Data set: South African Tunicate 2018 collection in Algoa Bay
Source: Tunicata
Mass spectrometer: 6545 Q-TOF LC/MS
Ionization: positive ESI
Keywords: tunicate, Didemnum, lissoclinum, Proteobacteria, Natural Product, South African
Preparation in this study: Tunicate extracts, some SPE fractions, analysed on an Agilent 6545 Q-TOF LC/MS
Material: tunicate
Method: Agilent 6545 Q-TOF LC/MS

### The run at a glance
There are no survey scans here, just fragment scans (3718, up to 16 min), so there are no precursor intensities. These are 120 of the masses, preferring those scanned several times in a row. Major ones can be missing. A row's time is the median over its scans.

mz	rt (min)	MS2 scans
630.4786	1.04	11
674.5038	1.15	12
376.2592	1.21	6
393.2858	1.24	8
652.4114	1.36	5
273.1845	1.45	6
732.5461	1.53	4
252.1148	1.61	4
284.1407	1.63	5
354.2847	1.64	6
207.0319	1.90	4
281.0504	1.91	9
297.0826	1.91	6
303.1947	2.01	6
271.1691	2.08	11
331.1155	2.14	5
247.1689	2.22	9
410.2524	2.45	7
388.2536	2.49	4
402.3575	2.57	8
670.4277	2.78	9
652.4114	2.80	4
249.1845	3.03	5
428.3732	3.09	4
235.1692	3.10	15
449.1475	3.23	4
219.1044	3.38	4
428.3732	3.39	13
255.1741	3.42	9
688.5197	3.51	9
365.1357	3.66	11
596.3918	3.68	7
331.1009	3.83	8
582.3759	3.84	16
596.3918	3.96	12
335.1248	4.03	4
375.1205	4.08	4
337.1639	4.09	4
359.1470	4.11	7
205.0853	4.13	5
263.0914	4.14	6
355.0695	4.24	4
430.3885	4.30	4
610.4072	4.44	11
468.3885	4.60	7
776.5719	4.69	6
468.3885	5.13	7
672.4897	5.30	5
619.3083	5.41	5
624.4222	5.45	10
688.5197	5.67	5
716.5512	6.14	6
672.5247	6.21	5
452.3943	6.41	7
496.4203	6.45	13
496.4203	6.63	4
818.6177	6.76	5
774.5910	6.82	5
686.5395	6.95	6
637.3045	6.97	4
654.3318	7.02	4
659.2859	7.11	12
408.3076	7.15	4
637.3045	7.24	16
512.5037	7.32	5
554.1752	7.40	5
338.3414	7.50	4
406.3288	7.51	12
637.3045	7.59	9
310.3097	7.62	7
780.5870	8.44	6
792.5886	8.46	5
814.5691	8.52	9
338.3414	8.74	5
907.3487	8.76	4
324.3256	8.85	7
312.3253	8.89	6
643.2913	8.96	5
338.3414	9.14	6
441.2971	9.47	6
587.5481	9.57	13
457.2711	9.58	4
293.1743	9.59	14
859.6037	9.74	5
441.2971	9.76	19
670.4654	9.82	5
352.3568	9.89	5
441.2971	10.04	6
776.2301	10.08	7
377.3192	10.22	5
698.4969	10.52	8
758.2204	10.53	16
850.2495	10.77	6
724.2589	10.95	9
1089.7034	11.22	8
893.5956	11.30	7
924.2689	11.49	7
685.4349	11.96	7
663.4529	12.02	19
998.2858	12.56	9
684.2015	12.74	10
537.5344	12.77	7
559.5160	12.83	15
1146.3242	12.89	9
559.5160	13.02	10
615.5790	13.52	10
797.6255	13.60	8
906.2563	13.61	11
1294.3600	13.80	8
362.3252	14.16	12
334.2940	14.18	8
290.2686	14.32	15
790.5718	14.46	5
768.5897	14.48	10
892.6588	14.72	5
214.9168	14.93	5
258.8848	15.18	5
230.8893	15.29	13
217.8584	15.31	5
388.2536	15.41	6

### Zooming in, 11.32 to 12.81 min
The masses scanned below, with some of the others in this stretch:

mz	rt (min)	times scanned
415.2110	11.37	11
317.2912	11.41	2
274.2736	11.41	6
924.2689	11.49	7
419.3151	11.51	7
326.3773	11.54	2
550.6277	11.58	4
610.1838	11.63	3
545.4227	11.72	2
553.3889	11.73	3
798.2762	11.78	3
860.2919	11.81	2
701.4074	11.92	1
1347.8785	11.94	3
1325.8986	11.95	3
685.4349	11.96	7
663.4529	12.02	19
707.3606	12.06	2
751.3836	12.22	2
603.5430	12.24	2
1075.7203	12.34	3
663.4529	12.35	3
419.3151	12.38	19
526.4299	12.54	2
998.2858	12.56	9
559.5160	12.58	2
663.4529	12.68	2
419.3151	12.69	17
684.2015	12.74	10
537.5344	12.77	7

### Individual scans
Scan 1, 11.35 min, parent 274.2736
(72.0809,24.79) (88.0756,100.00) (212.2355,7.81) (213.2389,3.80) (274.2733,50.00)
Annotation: Ion formula C16H36NO2+; adduct and structure open. Estimated probability 1.00.
Structure candidates for C16H32O2 [M+NH4]+, most likely first:
  Palmitic acid, CCCCCCCCCCCCCCCC(=O)O (26%)
  1-hydroxy-3-hexadecanone, CCCCCCCCCCCCCC(=O)CCO (14%)
  not listed (60%)
Peaks:
  72.0809 C4H10N+
  88.0756 C4H10NO+
  274.2733 C16H36NO2+ (precursor)

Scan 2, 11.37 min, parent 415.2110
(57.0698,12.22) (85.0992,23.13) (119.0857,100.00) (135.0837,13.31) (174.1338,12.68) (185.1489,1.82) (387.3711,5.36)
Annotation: Best ion formula, uncertain: C24H31O6+. Estimated probability 0.65.
Structure candidates, most likely first:
  Dimethyldibenzylidene sorbitol, Cc1ccc(C2OC3COC(c4ccc(C)c(C)c4)OC3C(C(O)CO)O2)cc1C as [M+H]+ (23%)
  CCc1ccc(C2OC3COC(c4ccc(CC)cc4)OC3C(C(O)CO)O2)cc1 as [M+H]+ (9%)
  Schizandrin, COc1cc2c(c(OC)c1OC)-c1c(cc(OC)c(OC)c1OC)CC(C)(O)C(C)C2 as [M+H-H2O]+ (9%)
  not listed (59%)
Peaks:
  57.0698 C4H9+
  119.0857 C9H11+

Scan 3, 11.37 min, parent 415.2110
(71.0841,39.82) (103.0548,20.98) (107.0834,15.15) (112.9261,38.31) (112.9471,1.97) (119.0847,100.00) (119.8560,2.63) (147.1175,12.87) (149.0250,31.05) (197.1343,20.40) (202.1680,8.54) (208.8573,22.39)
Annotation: Ion formula C24H31O6+; adduct and structure open. A better scan would help confirm this.

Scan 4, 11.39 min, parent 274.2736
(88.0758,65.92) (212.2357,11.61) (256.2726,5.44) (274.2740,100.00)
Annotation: Ion formula C16H36NO2+; adduct and structure open. Estimated probability 1.00.
Structure candidates, most likely first:
  Palmitic acid, CCCCCCCCCCCCCCCC(=O)O as [M+NH4]+ (26%)
  Lauryldiethanolamine, CCCCCCCCCCCCN(CCO)CCO as [M+H]+ (5%)
  not listed (69%)
Peaks:
  88.0758 C4H10NO+
  274.2740 C16H36NO2+ (precursor)

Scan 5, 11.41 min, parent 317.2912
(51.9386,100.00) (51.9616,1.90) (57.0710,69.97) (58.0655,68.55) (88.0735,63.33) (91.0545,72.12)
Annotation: Low-mass fragments fit 91.0545 C7H7+, 58.0655 C3H8N+. Possible markers: 91.0545 (benzyl or tropylium). No confident formula. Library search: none.

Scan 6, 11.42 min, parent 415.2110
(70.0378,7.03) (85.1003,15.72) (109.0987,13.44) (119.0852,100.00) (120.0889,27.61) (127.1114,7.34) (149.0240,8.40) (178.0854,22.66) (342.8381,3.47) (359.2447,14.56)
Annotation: Best ion formula, uncertain: C24H31O6+. Estimated probability 0.58.
Structure candidates, most likely first:
  Schizandrin, COc1cc2c(c(OC)c1OC)-c1c(cc(OC)c(OC)c1OC)CC(C)(O)C(C)C2 as [M+H-H2O]+ (26%)
  Dimethyldibenzylidene sorbitol, Cc1ccc(C2OC3COC(c4ccc(C)c(C)c4)OC3C(C(O)CO)O2)cc1C as [M+H]+ (3%)
  not listed (71%)
Peaks:
  85.1003 C6H13+
  119.0852 C9H11+
  127.1114 C8H15O+
  149.0240 C8H5O3+

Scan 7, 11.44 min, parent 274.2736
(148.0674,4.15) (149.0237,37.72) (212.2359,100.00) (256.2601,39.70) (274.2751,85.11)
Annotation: Best ion formula, uncertain: C16H36NO2+.

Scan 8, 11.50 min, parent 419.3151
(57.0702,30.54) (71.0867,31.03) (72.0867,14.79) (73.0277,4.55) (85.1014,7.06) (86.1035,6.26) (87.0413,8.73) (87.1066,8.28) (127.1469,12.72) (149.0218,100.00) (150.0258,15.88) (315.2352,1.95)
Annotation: Ion formula C26H43O4+; adduct and structure open. A better scan would help confirm this. Some main peaks are unassigned, so the spectrum may be mixed.

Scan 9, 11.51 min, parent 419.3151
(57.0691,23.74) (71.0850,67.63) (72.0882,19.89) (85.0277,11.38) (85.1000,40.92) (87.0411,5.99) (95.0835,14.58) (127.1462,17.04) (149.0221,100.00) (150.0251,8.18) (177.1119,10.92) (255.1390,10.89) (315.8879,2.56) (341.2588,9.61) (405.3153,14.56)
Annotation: Ion formula C26H43O4+; adduct and structure open. A better scan would help confirm this.

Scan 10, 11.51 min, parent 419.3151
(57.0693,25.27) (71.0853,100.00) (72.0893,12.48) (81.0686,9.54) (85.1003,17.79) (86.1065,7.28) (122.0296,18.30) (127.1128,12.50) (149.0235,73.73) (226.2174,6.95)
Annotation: Tentative formulas, best first: C26H43O4+ 0.76. The first would be C26H42O4 as [M+H]+. If C26H43O4+: fragment formulas: 149.0235 C8H5O3+, 85.1003 C6H13+, 71.0853 C5H11+, 57.0693 C4H9+. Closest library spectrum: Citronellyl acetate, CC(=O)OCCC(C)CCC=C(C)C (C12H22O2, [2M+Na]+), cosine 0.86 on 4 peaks; too weak to name it.

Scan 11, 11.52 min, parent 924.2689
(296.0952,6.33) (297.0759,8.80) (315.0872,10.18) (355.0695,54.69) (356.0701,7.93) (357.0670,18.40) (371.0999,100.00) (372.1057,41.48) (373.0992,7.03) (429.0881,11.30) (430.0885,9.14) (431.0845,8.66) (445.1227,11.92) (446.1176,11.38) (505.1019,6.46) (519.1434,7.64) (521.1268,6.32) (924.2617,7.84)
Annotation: Likely siloxane background ion. A better scan would help confirm this. Estimated probability 0.93.

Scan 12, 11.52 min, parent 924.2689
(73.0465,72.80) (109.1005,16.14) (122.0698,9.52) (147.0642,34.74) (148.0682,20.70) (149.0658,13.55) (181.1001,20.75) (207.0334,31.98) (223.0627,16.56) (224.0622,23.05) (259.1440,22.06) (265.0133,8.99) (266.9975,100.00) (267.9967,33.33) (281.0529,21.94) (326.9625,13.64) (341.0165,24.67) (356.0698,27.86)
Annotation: Likely siloxane background ion. Estimated probability 0.95.

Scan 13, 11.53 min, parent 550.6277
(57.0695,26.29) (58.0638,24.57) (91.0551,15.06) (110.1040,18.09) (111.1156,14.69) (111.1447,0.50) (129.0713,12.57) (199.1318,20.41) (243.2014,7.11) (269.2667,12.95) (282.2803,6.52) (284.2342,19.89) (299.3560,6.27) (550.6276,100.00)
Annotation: Best ion formula, uncertain: C38H80N+.

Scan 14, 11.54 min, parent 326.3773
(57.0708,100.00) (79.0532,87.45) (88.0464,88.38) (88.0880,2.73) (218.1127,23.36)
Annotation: Best ion formula, uncertain: C22H48N+. A better scan would help confirm this.

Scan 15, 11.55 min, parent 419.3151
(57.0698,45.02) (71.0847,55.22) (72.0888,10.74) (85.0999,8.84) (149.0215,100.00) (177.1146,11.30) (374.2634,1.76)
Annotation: Ion formula C26H43O4+; adduct and structure open. A better scan would help confirm this. Some main peaks are unassigned, so the spectrum may be mixed.

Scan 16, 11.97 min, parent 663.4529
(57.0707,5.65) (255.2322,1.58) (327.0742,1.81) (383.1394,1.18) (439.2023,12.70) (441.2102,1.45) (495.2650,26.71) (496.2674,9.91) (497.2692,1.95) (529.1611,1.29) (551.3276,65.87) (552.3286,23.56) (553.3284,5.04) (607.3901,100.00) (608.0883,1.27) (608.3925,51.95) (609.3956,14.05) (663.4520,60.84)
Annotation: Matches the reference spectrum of Tris(2,4-di-tert-butylphenyl)phosphate. Formula C42H63O4P, ion [M+H]+, structure CC(C)(C)c1ccc(OP(=O)(Oc2ccc(C(C)(C)C)cc2C(C)(C)C)Oc2ccc(C(C)(C)C)cc2C(C)(C)C)c(C(C)(C)C)c1.
Peaks:
  383.1394 C22H24O4P+
  439.2023 C26H32O4P+
  495.2650 C30H40O4P+
  551.3276 C34H48O4P+
  607.3901 C38H56O4P+ loss of C4H8
  663.4520 C42H64O4P+ (precursor)

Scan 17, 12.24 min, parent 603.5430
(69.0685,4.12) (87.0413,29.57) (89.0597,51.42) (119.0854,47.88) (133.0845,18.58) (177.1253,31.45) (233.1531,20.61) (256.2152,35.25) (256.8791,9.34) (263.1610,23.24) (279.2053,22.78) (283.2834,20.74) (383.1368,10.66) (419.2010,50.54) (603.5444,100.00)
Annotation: Low-mass fragments fit 119.0854 C9H11+, 89.0597 C4H9O2+. Possible markers: 89.0597 (polyethylene glycol unit). No confident formula. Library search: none.

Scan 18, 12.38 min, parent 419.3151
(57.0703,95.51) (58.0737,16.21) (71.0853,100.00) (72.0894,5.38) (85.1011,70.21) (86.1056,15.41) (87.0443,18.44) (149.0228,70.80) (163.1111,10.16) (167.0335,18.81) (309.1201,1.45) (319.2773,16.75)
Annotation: Precursor ion composition C26H43O4+; no structure assigned.
Peaks:
  57.0703 C4H9+
  71.0853 C5H11+
  85.1011 C6H13+
  87.0443 C4H7O2+
  149.0228 C8H5O3+
  163.1111 C11H15O+
  167.0335 C8H7O4+

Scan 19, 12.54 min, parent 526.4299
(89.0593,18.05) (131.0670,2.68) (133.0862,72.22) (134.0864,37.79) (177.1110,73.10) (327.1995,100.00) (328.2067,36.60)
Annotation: C27H60NO8+; most likely C27H56O8 as [M+NH4]+. No structure assigned. Estimated probability 0.92. Class: Organooxygen compounds.
Structure candidates for C27H56O8 [M+NH4]+, most likely first:
  CCCCCCCCCCCCCOCCOCCOCCOCCOCCOCCOCCO (19%)
  CCCCCCCCCCCC(C)OCCOCCOCCOCCOCCOCCOCCO (in silico) (10%)
  not listed (71%)
Peaks:
  327.1995 C14H31O8+

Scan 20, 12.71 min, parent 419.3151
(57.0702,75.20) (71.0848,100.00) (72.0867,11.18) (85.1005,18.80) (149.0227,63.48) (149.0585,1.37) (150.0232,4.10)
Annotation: Tentative formulas, best first: C26H43O4+ 0.87. The first would be C26H42O4 as [M+H]+. If C26H43O4+: assigned product ions: 149.0227 C8H5O3+, 85.1005 C6H13+, 71.0848 C5H11+, 57.0702 C4H9+. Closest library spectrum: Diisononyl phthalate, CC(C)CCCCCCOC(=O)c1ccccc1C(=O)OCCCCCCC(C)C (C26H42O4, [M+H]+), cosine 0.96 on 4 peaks; too weak to name it.

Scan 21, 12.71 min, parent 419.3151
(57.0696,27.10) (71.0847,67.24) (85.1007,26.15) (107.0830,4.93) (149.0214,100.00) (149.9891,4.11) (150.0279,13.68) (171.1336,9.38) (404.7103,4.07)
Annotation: Ion formula C26H43O4+; adduct and structure open. Estimated probability 0.98. Class: Benzene and substituted derivatives. A better scan would help confirm this.
Structure candidates for C26H42O4 [M+H]+, most likely first:
  Octyl decyl phthalate, CCCCCCCCCCOC(=O)c1ccccc1C(=O)OCCCCCCCC (16%)
  Diisononyl phthalate, CC(C)CCCCCCOC(=O)c1ccccc1C(=O)OCCCCCCC(C)C (11%)
  Dinonyl phthalate, CCCCCCCCCOC(=O)c1ccccc1C(=O)OCCCCCCCCC (10%)
  2-O-dodecyl 1-O-hexyl benzene-1,2-dicarboxylate, CCCCCCCCCCCCOC(=O)c1ccccc1C(=O)OCCCCCC (6%)
  1-O-heptyl 2-O-undecyl benzene-1,2-dicarboxylate, CCCCCCCCCCCOC(=O)c1ccccc1C(=O)OCCCCCCC (6%)
  not listed (51%)
Peaks:
  57.0696 C4H9+
  71.0847 C5H11+
  85.1007 C6H13+

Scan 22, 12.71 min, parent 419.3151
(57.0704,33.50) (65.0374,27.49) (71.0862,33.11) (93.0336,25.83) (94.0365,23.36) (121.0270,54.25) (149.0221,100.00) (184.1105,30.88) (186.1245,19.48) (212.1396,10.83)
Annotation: Ion formula C26H43O4+; adduct and structure open. A better scan would help confirm this.

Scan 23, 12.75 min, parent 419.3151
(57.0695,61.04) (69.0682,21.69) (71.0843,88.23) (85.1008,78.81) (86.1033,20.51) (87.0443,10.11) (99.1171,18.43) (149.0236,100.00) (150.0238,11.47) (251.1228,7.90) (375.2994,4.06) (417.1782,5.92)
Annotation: Low-mass fragments fit 99.1171 C7H15+, 87.0443 C4H7O2+, 85.1008 C6H13+, 57.0695 C4H9+. No confident formula. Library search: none.

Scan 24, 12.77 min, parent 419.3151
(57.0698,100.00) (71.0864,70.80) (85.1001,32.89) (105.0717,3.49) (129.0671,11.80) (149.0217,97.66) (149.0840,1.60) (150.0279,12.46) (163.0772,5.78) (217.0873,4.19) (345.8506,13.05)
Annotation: C26H43O4+; most likely C26H42O4 as [M+H]+. No structure assigned. A better scan would help confirm this. Estimated probability 0.89.
Peaks:
  57.0698 C4H9+
  71.0864 C5H11+
  85.1001 C6H13+

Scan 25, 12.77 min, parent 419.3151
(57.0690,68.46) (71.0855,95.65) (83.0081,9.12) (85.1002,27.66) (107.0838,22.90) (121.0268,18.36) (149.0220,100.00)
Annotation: Ion formula C26H43O4+; adduct and structure open. A better scan would help confirm this. Estimated probability 0.98.
Structure candidates for C26H42O4 [M+H]+, most likely first:
  Diisononyl phthalate, CC(C)CCCCCCOC(=O)c1ccccc1C(=O)OCCCCCCC(C)C (23%)
  Octyl decyl phthalate, CCCCCCCCCCOC(=O)c1ccccc1C(=O)OCCCCCCCC (16%)
  Dinonyl phthalate, CCCCCCCCCOC(=O)c1ccccc1C(=O)OCCCCCCCCC (12%)
  1-O-heptyl 2-O-undecyl benzene-1,2-dicarboxylate, CCCCCCCCCCCOC(=O)c1ccccc1C(=O)OCCCCCCC (7%)
  not listed (42%)
Peaks:
  57.0690 C4H9+
  71.0855 C5H11+
  85.1002 C6H13+

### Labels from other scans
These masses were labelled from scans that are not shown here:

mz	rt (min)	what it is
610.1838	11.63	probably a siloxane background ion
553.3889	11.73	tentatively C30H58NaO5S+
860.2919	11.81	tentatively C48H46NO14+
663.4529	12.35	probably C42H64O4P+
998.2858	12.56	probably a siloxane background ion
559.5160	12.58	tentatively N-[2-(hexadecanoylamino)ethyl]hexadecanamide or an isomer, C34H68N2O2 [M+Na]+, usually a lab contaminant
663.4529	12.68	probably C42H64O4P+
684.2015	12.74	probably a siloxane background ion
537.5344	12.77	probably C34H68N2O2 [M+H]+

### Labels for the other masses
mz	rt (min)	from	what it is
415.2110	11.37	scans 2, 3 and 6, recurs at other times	tentatively C24H31O6+ (perhaps background, or a peak's tail)
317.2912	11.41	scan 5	unassigned
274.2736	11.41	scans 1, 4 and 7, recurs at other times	C16H36NO2+ (perhaps background, or a peak's tail)
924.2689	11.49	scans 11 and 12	probably a siloxane background ion
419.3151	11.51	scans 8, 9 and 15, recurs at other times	probably C26H43O4+ (the spectrum may be mixed) (perhaps background, or a peak's tail)
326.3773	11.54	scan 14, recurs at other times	tentatively C22H48N+ (perhaps background, or a peak's tail)
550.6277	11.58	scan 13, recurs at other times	tentatively C38H80N+ (perhaps background, or a peak's tail)
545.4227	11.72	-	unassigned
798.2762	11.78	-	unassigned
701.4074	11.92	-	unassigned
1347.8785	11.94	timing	probably [2M+Na]+ of the molecule that gives 663.4529 (putatively Tris(2,4-di-tert-butylphenyl)phosphate), usually a lab contaminant
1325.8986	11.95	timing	probably [2M+H]+ of the molecule that gives 663.4529 (putatively Tris(2,4-di-tert-butylphenyl)phosphate), usually a lab contaminant
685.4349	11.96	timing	probably [M+Na]+ of the molecule that gives 663.4529 (putatively Tris(2,4-di-tert-butylphenyl)phosphate), usually a lab contaminant
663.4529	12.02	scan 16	putatively Tris(2,4-di-tert-butylphenyl)phosphate, C42H63O4P [M+H]+, usually a lab contaminant
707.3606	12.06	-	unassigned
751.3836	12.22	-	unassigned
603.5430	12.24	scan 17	unassigned
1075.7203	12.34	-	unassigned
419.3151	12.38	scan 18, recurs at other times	C26H43O4+ (perhaps background, or a peak's tail)
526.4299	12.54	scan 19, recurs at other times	probably C27H56O8 [M+NH4]+ (perhaps background, or a peak's tail)
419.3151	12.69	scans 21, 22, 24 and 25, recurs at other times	probably C26H42O4 [M+H]+ (perhaps background, or a peak's tail)

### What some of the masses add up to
- At 12.02 min, 4 masses probably come from one molecule, putatively Tris(2,4-di-tert-butylphenyl)phosphate (C42H63O4P), usually a lab contaminant: 663.4529 [M+H]+, 685.4349 [M+Na]+, 1325.8986 [2M+H]+ and 1347.8785 [2M+Na]+.